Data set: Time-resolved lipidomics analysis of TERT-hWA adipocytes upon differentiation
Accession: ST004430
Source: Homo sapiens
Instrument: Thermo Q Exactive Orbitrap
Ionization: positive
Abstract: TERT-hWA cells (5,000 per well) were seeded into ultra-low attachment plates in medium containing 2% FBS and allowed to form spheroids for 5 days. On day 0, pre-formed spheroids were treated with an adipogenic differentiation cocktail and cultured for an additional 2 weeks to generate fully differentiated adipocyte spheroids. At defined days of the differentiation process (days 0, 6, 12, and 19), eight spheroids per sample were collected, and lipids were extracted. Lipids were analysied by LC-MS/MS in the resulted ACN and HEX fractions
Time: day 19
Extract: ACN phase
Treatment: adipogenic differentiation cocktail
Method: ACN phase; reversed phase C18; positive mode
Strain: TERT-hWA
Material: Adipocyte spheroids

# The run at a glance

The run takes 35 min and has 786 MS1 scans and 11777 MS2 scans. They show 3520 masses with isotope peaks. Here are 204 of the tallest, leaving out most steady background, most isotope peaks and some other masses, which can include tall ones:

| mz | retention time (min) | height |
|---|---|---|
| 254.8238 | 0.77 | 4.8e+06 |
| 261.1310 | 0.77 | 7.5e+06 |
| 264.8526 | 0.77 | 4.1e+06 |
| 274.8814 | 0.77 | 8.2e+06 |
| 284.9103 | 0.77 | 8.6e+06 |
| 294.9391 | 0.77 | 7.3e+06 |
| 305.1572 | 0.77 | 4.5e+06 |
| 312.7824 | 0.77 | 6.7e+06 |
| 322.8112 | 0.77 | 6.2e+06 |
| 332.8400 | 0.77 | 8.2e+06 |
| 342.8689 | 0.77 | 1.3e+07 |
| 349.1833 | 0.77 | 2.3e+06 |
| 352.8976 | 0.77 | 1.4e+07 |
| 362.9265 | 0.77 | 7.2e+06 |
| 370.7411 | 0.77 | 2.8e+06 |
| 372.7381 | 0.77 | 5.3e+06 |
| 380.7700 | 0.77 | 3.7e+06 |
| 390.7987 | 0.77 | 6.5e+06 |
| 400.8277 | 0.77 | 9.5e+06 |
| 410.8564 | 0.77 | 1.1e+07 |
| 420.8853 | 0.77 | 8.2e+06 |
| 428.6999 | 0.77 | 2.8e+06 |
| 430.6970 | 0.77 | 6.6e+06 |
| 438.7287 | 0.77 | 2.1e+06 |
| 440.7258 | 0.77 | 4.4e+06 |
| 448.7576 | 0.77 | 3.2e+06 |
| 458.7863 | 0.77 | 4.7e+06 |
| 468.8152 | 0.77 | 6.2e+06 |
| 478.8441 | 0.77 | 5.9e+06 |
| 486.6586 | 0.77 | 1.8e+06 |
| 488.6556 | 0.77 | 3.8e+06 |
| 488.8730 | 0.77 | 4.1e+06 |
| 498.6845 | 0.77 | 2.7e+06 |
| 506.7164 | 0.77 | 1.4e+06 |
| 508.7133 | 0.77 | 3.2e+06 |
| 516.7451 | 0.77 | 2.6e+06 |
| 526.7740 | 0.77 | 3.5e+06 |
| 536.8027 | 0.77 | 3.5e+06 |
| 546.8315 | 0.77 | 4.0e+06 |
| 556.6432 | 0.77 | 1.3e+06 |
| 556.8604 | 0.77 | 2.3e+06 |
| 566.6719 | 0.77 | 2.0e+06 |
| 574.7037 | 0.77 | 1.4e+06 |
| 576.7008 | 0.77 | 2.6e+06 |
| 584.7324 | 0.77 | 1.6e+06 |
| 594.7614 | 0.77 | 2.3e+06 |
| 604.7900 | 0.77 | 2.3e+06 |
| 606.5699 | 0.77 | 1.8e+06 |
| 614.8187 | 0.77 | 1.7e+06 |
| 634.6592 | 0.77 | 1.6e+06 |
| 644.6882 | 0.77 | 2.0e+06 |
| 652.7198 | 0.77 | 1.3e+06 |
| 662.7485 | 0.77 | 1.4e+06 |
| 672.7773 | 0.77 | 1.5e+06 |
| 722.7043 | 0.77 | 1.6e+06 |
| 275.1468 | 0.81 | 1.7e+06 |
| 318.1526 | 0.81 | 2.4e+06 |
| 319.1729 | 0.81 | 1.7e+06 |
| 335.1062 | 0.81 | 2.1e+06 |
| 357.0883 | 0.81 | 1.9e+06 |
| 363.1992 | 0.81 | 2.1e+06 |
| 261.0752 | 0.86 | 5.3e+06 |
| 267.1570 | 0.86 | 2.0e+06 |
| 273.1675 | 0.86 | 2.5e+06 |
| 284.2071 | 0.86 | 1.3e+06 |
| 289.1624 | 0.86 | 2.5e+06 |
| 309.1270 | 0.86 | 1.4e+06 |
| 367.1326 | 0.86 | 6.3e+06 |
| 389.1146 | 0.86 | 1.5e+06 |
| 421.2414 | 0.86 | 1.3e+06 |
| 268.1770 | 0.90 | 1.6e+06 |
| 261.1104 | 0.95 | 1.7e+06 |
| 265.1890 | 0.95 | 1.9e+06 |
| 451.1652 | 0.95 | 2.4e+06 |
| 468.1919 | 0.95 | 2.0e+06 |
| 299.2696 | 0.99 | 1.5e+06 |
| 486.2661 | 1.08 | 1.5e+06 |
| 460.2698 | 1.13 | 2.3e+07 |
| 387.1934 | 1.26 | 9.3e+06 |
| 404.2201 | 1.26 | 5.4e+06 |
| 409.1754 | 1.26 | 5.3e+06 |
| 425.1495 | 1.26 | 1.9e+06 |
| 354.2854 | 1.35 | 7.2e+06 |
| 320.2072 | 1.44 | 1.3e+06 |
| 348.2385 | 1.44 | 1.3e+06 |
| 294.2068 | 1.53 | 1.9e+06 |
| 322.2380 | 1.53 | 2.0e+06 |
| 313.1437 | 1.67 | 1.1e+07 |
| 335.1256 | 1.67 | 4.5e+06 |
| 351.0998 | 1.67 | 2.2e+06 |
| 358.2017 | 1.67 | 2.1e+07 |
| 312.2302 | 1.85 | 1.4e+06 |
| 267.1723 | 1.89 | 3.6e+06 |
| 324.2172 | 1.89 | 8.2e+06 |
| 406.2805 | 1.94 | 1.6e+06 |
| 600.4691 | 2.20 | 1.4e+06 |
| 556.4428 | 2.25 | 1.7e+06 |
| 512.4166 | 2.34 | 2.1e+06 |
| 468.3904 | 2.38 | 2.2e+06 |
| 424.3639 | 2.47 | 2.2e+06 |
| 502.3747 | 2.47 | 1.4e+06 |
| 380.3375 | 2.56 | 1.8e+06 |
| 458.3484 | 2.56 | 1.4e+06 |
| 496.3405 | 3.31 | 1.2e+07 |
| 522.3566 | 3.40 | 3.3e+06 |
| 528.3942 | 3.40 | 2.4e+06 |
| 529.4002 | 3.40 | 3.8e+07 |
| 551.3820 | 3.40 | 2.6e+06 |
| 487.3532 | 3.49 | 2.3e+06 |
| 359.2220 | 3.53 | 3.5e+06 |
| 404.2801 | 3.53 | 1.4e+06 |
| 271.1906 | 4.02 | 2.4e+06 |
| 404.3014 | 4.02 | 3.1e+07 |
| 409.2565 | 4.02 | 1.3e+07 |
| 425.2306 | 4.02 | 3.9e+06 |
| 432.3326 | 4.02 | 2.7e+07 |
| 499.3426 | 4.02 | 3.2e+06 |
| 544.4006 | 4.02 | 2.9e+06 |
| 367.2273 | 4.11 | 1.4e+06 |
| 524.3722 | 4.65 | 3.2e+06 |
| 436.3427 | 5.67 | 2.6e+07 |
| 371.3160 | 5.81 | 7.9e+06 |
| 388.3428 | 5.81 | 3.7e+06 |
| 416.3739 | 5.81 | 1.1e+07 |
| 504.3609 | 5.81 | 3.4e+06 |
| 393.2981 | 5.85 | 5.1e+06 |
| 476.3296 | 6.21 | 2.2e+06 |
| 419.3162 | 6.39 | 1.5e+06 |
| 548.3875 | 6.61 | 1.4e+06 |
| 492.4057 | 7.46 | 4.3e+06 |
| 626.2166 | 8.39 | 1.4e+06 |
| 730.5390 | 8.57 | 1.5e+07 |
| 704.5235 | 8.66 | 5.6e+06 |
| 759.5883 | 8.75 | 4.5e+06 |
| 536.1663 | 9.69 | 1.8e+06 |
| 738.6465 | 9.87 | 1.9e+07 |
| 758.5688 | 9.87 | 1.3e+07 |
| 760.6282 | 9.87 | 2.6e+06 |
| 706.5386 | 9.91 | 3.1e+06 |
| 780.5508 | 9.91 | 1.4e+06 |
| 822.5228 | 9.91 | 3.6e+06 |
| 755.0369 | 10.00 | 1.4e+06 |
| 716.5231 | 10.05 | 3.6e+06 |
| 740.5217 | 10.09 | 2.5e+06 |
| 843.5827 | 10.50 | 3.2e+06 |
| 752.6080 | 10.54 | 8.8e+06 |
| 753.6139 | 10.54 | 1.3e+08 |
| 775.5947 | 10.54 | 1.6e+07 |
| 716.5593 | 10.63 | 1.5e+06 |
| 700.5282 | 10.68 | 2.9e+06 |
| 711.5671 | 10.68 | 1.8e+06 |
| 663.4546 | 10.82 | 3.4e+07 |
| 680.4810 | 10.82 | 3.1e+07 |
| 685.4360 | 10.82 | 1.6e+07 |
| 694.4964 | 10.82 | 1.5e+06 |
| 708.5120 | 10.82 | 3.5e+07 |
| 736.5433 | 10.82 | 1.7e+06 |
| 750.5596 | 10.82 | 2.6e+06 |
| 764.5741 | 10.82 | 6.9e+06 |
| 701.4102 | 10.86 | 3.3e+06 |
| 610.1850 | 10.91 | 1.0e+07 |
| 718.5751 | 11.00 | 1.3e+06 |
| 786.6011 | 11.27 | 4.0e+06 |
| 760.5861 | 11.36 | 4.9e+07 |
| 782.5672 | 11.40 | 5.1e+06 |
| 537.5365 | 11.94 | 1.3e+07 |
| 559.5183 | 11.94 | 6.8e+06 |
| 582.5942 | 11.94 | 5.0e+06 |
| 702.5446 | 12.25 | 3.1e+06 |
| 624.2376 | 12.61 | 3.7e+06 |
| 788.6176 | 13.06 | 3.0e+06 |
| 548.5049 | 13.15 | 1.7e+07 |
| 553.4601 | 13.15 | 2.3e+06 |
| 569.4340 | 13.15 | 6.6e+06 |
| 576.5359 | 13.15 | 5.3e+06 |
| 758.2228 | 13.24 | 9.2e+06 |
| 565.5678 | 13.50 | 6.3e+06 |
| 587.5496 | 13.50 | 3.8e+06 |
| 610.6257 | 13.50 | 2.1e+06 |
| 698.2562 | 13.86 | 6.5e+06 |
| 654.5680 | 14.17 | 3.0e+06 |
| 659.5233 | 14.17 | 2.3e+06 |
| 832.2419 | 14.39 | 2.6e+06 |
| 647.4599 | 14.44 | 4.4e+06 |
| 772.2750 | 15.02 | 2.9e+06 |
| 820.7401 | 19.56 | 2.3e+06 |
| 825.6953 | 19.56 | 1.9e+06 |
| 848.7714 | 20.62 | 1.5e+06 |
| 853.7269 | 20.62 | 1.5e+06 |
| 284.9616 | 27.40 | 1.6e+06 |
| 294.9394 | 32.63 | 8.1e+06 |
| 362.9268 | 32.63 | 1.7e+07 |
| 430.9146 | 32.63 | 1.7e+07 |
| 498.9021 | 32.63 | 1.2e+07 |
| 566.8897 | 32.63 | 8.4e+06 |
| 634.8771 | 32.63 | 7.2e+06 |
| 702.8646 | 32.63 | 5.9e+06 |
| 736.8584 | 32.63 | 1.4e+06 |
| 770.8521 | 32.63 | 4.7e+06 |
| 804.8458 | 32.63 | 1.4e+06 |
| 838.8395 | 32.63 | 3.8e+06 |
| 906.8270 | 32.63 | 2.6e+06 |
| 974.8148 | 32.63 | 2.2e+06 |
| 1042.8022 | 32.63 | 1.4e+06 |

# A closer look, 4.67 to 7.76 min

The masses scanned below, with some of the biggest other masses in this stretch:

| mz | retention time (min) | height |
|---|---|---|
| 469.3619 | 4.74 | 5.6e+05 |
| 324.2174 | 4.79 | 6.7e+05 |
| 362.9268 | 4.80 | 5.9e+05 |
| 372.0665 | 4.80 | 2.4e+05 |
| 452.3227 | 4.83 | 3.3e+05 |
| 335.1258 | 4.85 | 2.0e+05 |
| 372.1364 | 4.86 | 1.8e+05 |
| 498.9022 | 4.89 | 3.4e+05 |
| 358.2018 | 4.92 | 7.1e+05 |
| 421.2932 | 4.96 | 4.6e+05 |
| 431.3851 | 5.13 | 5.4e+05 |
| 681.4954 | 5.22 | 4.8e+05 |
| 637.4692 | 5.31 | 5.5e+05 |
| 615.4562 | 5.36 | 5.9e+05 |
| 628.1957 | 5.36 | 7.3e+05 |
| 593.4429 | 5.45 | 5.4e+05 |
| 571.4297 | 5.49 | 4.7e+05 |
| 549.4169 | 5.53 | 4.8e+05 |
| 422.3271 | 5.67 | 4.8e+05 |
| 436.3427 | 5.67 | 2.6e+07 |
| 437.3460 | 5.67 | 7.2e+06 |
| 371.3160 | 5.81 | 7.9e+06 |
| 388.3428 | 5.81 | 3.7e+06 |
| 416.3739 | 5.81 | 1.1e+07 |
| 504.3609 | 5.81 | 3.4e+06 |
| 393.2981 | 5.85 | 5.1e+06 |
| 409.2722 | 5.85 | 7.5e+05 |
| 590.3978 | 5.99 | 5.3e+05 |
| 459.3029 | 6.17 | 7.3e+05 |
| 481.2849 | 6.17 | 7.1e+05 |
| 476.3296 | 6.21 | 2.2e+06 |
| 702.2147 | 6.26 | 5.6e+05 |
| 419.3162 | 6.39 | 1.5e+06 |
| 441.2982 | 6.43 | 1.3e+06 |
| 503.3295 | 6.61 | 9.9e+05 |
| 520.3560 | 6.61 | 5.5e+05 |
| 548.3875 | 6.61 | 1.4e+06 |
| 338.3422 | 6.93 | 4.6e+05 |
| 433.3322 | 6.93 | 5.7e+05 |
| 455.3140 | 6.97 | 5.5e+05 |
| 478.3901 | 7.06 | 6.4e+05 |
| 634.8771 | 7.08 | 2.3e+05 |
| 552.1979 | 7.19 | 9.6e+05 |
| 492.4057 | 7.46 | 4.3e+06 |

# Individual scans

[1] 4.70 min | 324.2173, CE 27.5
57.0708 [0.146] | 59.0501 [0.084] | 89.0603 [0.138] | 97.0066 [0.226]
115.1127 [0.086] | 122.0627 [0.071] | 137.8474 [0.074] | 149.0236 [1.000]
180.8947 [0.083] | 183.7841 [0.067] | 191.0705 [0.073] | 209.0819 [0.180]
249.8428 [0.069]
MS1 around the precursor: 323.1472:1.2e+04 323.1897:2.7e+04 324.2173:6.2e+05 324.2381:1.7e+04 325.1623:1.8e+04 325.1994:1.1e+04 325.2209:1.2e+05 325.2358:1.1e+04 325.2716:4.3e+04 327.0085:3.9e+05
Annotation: Ion C18H30NO4+, likely [M+NH4]+ of C18H26O4; structure open. Class: Benzene and substituted derivatives.
Structure candidates for C18H26O4 [M+NH4]+, most likely first:
  2-O-heptyl 1-O-propyl benzene-1,2-dicarboxylate, CCCCCCCOC(=O)c1ccccc1C(=O)OCCC, p=0.16
  CCCOC(=O)c1ccccc1C(=O)OC(C(C)C)C(C)C, p=0.06
  4-O-heptyl 1-O-propyl benzene-1,4-dicarboxylate, CCCCCCCOC(=O)c1ccc(C(=O)OCCC)cc1, p=0.05
  3-O-heptyl 1-O-propyl benzene-1,3-dicarboxylate, CCCCCCCOC(=O)c1cccc(C(=O)OCCC)c1, p=0.03
  not listed, p=0.70
Peaks:
  57.0708 = C4H9+
  59.0501 = C3H7O+
  115.1127 = C7H15O+
  149.0236 = C8H5O3+
  209.0819 = C11H13O4+ (loss of C7H17N)

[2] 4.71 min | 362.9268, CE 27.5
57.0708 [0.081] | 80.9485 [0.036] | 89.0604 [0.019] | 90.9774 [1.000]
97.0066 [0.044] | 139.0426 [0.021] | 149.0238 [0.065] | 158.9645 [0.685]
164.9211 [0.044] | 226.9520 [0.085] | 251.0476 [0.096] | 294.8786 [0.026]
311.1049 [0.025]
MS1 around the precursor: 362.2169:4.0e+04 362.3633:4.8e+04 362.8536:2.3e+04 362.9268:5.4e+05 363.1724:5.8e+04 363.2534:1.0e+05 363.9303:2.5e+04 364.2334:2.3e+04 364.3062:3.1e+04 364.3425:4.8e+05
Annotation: Reads as salt cluster ion.

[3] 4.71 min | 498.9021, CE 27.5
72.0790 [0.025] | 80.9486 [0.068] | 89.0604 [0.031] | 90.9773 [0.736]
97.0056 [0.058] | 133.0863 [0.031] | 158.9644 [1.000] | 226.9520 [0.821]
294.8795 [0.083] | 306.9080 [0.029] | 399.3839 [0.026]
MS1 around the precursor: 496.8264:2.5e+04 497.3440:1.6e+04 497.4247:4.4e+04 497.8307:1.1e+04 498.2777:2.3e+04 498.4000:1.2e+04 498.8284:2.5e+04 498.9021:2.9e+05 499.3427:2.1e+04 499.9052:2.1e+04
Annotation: Reads as salt cluster ion.

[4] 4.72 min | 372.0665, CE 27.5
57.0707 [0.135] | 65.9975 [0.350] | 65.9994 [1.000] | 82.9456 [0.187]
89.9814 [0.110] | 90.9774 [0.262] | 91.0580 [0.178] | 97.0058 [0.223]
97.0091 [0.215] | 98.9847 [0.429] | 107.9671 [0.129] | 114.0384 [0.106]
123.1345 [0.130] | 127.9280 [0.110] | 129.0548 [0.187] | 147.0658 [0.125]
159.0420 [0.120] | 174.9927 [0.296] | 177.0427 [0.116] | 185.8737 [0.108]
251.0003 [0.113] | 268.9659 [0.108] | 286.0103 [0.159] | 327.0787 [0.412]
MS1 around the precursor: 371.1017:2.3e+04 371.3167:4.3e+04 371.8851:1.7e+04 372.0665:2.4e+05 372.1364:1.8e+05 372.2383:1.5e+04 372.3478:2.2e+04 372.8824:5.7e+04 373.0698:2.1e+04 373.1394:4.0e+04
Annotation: By mass alone: 147.0658 C6H11O4+, 129.0548 C6H9O3+. The spectrum may be mixed.

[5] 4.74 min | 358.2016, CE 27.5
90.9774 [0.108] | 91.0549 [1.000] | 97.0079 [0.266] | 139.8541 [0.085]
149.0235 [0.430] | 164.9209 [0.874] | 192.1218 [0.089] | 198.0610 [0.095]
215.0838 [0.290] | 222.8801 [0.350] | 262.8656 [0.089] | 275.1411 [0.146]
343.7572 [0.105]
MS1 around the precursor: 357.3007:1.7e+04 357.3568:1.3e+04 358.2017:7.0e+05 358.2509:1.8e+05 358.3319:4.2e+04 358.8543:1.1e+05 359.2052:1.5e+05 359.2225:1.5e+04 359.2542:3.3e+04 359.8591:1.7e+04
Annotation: Best ion formula, uncertain: C21H28NO4+. This spectrum alone may not be enough to confirm it. Much of the strong signal is not assigned to this ion.

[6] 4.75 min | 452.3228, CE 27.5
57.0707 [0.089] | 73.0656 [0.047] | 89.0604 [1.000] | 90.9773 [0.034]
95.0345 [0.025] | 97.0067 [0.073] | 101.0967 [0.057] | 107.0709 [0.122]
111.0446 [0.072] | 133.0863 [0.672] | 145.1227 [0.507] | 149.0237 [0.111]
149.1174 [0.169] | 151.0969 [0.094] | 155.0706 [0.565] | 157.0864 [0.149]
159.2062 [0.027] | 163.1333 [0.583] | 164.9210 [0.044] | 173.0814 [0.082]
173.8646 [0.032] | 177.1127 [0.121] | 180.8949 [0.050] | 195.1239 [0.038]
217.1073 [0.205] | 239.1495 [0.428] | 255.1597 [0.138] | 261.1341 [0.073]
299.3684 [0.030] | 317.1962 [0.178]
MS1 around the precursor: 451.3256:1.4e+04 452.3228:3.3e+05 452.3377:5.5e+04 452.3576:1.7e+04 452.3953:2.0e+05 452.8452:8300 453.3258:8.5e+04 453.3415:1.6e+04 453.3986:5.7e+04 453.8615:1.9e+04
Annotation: [M+NH4]+ of C22H42O8, probably Bis[2-(2-butoxyethoxy)ethyl] hexandioate, CCCCOCCOCCOC(=O)CCCCC(=O)OCCOCCOCCCC.
Structure candidates for C22H42O8 [M+NH4]+, most likely first:
  Bis[2-(2-butoxyethoxy)ethyl] hexandioate, CCCCOCCOCCOC(=O)CCCCC(=O)OCCOCCOCCCC, p=0.72
  not listed, p=0.28
Peaks:
  57.0707 = C4H9+ (*CCCC)
  73.0656 = C4H9O+ (*OCCCC)
  89.0604 = C4H9O2+
  101.0967 = C6H13O+ (*CCOCCCC)
  107.0709 = C4H11O3+
  111.0446 = C6H7O2+
  133.0863 = C6H13O3+
  145.1227 = C8H17O2+ (*CCOCCOCCCC)
  149.0237 = C8H5O3+
  149.1174 = C7H17O3+
  151.0969 = C6H15O4+
  155.0706 = C8H11O3+
  157.0864 = C8H13O3+
  163.1333 = C8H19O3+ (*OCCOCCOCCCC)
  173.0814 = C8H13O4+
  177.1127 = C8H17O4+
  217.1073 = C10H17O5+
  239.1495 = C10H23O6+

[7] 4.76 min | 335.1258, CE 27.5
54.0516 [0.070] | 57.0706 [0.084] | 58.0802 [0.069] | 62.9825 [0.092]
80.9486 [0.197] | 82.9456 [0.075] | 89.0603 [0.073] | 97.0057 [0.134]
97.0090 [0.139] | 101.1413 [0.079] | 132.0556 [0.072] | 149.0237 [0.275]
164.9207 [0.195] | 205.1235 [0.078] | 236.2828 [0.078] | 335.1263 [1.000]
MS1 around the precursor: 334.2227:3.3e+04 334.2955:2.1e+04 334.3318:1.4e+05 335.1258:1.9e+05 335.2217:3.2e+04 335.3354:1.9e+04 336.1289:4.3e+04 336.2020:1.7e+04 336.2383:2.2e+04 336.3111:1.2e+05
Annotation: Composition C19H20NaO4+; not identified further. This ion alone may not settle the call.

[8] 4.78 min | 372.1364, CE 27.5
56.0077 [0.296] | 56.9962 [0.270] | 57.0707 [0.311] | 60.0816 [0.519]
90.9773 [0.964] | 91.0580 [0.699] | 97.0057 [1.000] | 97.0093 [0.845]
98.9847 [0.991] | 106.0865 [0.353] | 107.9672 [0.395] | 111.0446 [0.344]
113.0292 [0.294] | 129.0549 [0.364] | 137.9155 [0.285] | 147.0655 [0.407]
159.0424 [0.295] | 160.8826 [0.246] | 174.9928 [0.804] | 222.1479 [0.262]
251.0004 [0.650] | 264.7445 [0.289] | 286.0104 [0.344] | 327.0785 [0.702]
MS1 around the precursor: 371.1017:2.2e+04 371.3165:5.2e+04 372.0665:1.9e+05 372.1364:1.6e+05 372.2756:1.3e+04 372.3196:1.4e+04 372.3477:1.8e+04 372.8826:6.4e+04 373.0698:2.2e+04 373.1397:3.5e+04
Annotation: Neutral losses: C2H7N to 327.0785. By mass alone: 147.0655 C6H11O4+, 129.0549 C6H9O3+, 111.0446 C6H7O2+, 106.0865 C4H12NO2+. The spectrum may be mixed.

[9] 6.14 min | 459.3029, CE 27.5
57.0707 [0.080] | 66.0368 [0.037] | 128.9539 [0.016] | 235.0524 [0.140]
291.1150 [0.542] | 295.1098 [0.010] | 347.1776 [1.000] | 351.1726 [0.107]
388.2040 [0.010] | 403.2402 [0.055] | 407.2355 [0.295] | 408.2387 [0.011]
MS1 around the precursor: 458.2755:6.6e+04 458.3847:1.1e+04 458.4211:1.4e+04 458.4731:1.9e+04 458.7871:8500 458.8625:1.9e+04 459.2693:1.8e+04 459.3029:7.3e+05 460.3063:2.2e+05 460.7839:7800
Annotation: [M+H]+ of C28H43O3P; best candidate, uncertain: bis(2,4-ditert-butylphenyl) hydrogen phosphite, CC(C)(C)c1ccc(OP(O)Oc2ccc(C(C)(C)C)cc2C(C)(C)C)c(C(C)(C)C)c1. Class: Benzene and substituted derivatives.
Structure candidates for C28H43O3P [M+H]+, most likely first:
  bis(2,4-ditert-butylphenyl) hydrogen phosphite, CC(C)(C)c1ccc(OP(O)Oc2ccc(C(C)(C)C)cc2C(C)(C)C)c(C(C)(C)C)c1, p=0.60
  not listed, p=0.40
Peaks:
  57.0707 = C4H9+
  235.0524 = C12H12O3P+
  291.1150 = C16H20O3P+ (loss of C12H24)
  347.1776 = C20H28O3P+ (loss of C8H16)
  403.2402 = C24H36O3P+ (loss of C4H8)

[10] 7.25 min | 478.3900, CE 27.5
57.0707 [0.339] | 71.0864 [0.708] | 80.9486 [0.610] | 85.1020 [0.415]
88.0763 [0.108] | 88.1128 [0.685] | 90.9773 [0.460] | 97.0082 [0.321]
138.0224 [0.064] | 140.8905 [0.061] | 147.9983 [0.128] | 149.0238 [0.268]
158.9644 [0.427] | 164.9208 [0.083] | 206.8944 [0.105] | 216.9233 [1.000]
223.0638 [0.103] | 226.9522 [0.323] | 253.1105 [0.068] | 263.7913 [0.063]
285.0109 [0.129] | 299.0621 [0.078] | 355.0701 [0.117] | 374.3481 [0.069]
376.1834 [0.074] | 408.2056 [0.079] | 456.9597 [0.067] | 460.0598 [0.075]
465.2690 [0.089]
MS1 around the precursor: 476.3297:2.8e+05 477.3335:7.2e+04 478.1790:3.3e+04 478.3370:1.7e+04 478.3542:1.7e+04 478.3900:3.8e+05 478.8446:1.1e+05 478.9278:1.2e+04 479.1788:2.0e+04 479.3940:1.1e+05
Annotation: Best ion formula, uncertain: C29H52NO4+. A better scan would help confirm this. Much of the strong signal is not assigned to this ion.

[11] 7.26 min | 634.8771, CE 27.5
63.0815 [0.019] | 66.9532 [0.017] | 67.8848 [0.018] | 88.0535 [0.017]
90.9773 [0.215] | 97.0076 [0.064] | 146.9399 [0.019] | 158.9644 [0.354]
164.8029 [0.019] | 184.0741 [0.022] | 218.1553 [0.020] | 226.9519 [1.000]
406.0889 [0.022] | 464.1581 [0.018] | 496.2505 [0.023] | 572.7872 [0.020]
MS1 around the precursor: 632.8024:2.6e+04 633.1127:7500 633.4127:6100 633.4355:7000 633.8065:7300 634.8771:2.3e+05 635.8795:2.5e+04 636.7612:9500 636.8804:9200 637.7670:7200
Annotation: Reads as salt cluster ion.

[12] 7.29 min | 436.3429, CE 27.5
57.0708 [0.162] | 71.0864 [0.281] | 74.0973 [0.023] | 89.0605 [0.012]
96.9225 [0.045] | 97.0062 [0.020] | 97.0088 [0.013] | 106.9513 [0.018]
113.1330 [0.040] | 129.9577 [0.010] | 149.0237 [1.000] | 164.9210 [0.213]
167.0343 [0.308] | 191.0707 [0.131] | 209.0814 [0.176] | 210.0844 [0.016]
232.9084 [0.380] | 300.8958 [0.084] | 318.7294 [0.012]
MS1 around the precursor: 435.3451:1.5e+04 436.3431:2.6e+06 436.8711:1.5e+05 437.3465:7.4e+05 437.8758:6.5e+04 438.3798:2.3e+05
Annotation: Tentatively Diisononyl phthalate, CC(C)CCCCCCOC(=O)c1ccccc1C(=O)OCCCCCCC(C)C or a related isomer (C26H42O4, [M+NH4]+). Class: Benzene and substituted derivatives.
Structure candidates for C26H42O4 [M+NH4]+, most likely first:
  Diisononyl phthalate, CC(C)CCCCCCOC(=O)c1ccccc1C(=O)OCCCCCCC(C)C, p=0.27
  3-O-pentadecyl 1-O-propyl benzene-1,3-dicarboxylate, CCCCCCCCCCCCCCCOC(=O)c1cccc(C(=O)OCCC)c1, p=0.03
  Dinonyl phthalate, CCCCCCCCCOC(=O)c1ccccc1C(=O)OCCCCCCCCC, p=0.03
  Octyl decyl phthalate, CCCCCCCCCCOC(=O)c1ccccc1C(=O)OCCCCCCCC, p=0.03
  not listed, p=0.64
Peaks:
  57.0708 = C4H9+
  71.0864 = C5H11+
  113.1330 = C8H17+
  149.0237 = C8H5O3+
  167.0343 = C8H7O4+
  191.0707 = C11H11O3+
  209.0814 = C11H13O4+

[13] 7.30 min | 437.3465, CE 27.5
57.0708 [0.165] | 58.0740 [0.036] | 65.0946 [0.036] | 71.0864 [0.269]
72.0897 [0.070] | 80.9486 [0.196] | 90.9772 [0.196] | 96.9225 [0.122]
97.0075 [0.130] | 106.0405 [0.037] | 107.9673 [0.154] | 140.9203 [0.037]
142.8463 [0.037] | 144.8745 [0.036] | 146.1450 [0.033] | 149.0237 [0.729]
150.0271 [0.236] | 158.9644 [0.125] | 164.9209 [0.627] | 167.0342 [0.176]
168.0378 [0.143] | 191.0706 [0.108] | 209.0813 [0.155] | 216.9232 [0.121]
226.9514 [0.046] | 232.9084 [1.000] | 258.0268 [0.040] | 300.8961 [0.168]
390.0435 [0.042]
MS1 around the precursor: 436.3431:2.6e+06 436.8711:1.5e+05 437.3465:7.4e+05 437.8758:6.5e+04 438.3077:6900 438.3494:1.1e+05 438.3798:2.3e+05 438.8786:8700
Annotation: Composition C26H46NO4+; not identified further. What was isolated is the M+1 isotope of that ion.

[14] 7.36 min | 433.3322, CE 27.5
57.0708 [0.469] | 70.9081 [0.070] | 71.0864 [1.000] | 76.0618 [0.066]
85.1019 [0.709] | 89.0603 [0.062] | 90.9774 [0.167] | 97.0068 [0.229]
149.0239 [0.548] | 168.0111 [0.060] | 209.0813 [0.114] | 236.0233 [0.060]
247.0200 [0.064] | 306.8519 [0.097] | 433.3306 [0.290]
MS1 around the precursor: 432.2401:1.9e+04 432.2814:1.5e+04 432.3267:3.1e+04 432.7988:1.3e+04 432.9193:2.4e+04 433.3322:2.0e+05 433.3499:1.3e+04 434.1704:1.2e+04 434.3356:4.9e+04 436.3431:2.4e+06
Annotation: Ion C27H45O4+, likely [M+H]+ of C27H44O4; structure open. Class: Benzene and substituted derivatives.
Structure candidates for C27H44O4 [M+H]+, most likely first:
  CC(C)CCCCCCCOC(=O)c1ccccc1C(=O)OCCCCCCC(C)C, p=0.14
  2-O-decyl 1-O-nonyl benzene-1,2-dicarboxylate, CCCCCCCCCCOC(=O)c1ccccc1C(=O)OCCCCCCCCC, p=0.09
  not listed, p=0.77
Peaks:
  57.0708 = C4H9+
  71.0864 = C5H11+
  85.1019 = C6H13+
  149.0239 = C8H5O3+
  209.0813 = C11H13O4+
  433.3306 = precursor

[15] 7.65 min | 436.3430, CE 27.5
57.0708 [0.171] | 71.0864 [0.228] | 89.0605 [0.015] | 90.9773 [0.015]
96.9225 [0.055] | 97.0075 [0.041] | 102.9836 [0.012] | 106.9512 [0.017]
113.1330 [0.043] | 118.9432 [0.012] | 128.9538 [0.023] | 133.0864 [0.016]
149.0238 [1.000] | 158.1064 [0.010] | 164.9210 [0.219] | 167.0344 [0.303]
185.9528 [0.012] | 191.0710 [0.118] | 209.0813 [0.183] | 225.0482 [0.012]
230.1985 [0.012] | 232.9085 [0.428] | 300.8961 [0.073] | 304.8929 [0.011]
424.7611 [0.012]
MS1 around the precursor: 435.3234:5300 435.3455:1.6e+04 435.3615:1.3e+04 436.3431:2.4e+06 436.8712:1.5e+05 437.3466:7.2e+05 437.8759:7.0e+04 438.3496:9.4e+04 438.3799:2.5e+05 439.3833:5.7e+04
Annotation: Tentatively Diisononyl phthalate, CC(C)CCCCCCOC(=O)c1ccccc1C(=O)OCCCCCCC(C)C or a related isomer (C26H42O4, [M+NH4]+). Class: Benzene and substituted derivatives.
Structure candidates for C26H42O4 [M+NH4]+, most likely first:
  Diisononyl phthalate, CC(C)CCCCCCOC(=O)c1ccccc1C(=O)OCCCCCCC(C)C, p=0.27
  3-O-pentadecyl 1-O-propyl benzene-1,3-dicarboxylate, CCCCCCCCCCCCCCCOC(=O)c1cccc(C(=O)OCCC)c1, p=0.03
  Dinonyl phthalate, CCCCCCCCCOC(=O)c1ccccc1C(=O)OCCCCCCCCC, p=0.03
  Octyl decyl phthalate, CCCCCCCCCCOC(=O)c1ccccc1C(=O)OCCCCCCCC, p=0.03
  not listed, p=0.64
Peaks:
  57.0708 = C4H9+
  71.0864 = C5H11+
  113.1330 = C8H17+
  149.0238 = C8H5O3+
  167.0344 = C8H7O4+
  191.0710 = C11H11O3+
  209.0813 = C11H13O4+

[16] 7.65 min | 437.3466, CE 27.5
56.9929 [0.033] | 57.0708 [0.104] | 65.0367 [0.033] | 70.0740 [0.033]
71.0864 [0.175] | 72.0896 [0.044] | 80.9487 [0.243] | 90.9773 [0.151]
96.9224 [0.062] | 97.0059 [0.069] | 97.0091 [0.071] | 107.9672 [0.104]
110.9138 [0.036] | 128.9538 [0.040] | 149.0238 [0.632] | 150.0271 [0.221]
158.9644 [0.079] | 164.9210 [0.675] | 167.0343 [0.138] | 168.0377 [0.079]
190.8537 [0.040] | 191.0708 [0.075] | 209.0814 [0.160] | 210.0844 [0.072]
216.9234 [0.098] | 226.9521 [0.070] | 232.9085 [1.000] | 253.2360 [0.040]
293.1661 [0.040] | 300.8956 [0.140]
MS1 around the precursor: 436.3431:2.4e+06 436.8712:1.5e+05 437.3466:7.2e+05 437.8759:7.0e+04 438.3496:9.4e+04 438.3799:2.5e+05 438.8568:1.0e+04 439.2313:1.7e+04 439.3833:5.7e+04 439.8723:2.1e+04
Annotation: Composition C26H46NO4+; not identified further. What was isolated is the M+1 isotope of that ion.

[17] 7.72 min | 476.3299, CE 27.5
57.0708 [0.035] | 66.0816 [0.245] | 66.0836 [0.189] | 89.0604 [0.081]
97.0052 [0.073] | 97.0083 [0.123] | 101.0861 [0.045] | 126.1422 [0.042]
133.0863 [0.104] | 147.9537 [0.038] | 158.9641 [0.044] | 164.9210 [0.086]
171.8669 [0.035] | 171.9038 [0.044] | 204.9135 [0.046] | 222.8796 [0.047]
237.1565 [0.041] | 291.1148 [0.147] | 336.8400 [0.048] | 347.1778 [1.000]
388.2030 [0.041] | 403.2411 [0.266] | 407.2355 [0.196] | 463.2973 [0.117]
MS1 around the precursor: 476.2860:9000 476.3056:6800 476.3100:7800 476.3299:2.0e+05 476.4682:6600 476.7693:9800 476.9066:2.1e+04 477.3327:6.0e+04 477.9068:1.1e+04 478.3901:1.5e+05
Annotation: This mass peaks at the same time as that of scan 9, and the two masses fit one molecule, C28H43O3P, as [M+H]+ there and [M+NH4]+ here. Without that clue: Tentative formulas, best first: C28H47NO3P+ 0.31. By mass alone: 133.0863 C6H13O3+, 89.0604 C4H9O2+.

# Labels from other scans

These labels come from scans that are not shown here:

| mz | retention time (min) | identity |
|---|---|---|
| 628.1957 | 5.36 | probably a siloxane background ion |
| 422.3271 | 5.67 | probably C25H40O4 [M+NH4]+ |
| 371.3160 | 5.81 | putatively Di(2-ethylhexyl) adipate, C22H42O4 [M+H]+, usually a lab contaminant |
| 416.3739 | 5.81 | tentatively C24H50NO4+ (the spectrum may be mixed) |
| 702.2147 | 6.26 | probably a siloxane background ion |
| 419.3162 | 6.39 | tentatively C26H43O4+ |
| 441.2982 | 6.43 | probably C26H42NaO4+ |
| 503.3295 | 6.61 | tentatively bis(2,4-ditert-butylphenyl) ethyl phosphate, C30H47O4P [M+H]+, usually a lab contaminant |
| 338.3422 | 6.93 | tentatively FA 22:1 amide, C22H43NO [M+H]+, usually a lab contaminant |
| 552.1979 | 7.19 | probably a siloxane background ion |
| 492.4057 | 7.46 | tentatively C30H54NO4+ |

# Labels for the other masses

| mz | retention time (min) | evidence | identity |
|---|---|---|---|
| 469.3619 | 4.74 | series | likely an ethoxylated polymer, one of a series 44.026 Da apart in neutral mass |
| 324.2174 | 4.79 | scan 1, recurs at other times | probably C18H26O4 [M+NH4]+ (perhaps background, or a peak's tail) |
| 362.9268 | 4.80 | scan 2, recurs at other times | probably a salt cluster ion (perhaps background, or a peak's tail) |
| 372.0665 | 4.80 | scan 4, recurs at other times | not assigned (perhaps background, or a peak's tail) |
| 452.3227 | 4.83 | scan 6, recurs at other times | likely Bis[2-(2-butoxyethoxy)ethyl] hexandioate, C22H42O8 [M+NH4]+, usually a lab contaminant (perhaps background, or a peak's tail) |
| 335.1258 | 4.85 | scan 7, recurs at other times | probably C19H20NaO4+ (perhaps background, or a peak's tail) |
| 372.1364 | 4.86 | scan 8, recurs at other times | not assigned (perhaps background, or a peak's tail) |
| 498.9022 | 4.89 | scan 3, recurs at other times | probably a salt cluster ion (perhaps background, or a peak's tail) |
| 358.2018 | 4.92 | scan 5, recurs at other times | tentatively C21H28NO4+ (the spectrum may be mixed) (perhaps background, or a peak's tail) |
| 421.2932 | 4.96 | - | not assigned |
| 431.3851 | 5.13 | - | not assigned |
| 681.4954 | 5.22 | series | likely an ethoxylated polymer, one of a series 44.026 Da apart in neutral mass |
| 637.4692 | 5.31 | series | likely an ethoxylated polymer, one of a series 44.026 Da apart in neutral mass |
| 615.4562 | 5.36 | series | likely an ethoxylated polymer, one of a series 44.026 Da apart in neutral mass |
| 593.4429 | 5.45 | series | likely an ethoxylated polymer, one of a series 44.026 Da apart in neutral mass |
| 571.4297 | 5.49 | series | likely an ethoxylated polymer, one of a series 44.026 Da apart in neutral mass |
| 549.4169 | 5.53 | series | likely an ethoxylated polymer, one of a series 44.026 Da apart in neutral mass |
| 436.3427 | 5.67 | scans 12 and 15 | tentatively Diisononyl phthalate or an isomer, C26H42O4 [M+NH4]+, usually a lab contaminant |
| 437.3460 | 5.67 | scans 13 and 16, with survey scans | probably an isotope peak of 436.3427 |
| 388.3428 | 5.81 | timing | probably [M+NH4]+ of the molecule that gives 371.3160 (putatively Di(2-ethylhexyl) adipate), usually a lab contaminant |
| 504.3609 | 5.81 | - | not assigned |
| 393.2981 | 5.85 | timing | probably [M+Na]+ of the molecule that gives 371.3160 (putatively Di(2-ethylhexyl) adipate), usually a lab contaminant |
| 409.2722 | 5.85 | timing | probably [M+K]+ of the molecule that gives 371.3160 (putatively Di(2-ethylhexyl) adipate), usually a lab contaminant |
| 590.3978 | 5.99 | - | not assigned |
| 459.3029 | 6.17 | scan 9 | tentatively bis(2,4-ditert-butylphenyl) hydrogen phosphite, C28H43O3P [M+H]+, usually a lab contaminant |
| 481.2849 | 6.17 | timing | probably [M+Na]+ of the molecule that gives 459.3029 (C28H43O3P), usually a lab contaminant |
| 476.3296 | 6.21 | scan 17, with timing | probably [M+NH4]+ of the molecule that gives 459.3029 (C28H43O3P), usually a lab contaminant |
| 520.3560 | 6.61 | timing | probably [M+NH4]+ of the molecule that gives 503.3295 (tentatively bis(2,4-ditert-butylphenyl) ethyl phosphate), usually a lab contaminant |
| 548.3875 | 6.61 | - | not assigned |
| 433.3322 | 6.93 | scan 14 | probably C27H44O4 [M+H]+ |
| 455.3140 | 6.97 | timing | probably [M+Na]+ of the molecule that gives 433.3322 (C27H44O4) |
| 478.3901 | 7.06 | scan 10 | tentatively C29H52NO4+ (the spectrum may be mixed) |
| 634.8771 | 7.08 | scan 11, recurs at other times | probably a salt cluster ion (perhaps background, or a peak's tail) |

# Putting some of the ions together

- At 5.81 min, 4 masses probably come from one molecule, putatively Di(2-ethylhexyl) adipate (C22H42O4), usually a lab contaminant: 371.3160 [M+H]+, 393.2981 [M+Na]+, 388.3428 [M+NH4]+ and 409.2722 [M+K]+.
- At 6.17 min, 3 masses probably come from one molecule, tentatively bis(2,4-ditert-butylphenyl) hydrogen phosphite (C28H43O3P), usually a lab contaminant: 459.3029 [M+H]+, 481.2849 [M+Na]+ and 476.3296 [M+NH4]+.
- At 6.61 min, 2 masses probably come from one molecule, tentatively bis(2,4-ditert-butylphenyl) ethyl phosphate (C30H47O4P), usually a lab contaminant: 503.3295 [M+H]+ and 520.3560 [M+NH4]+.
- At 6.93 min, 2 masses probably come from one molecule, C27H44O4: 433.3322 [M+H]+ and 455.3140 [M+Na]+.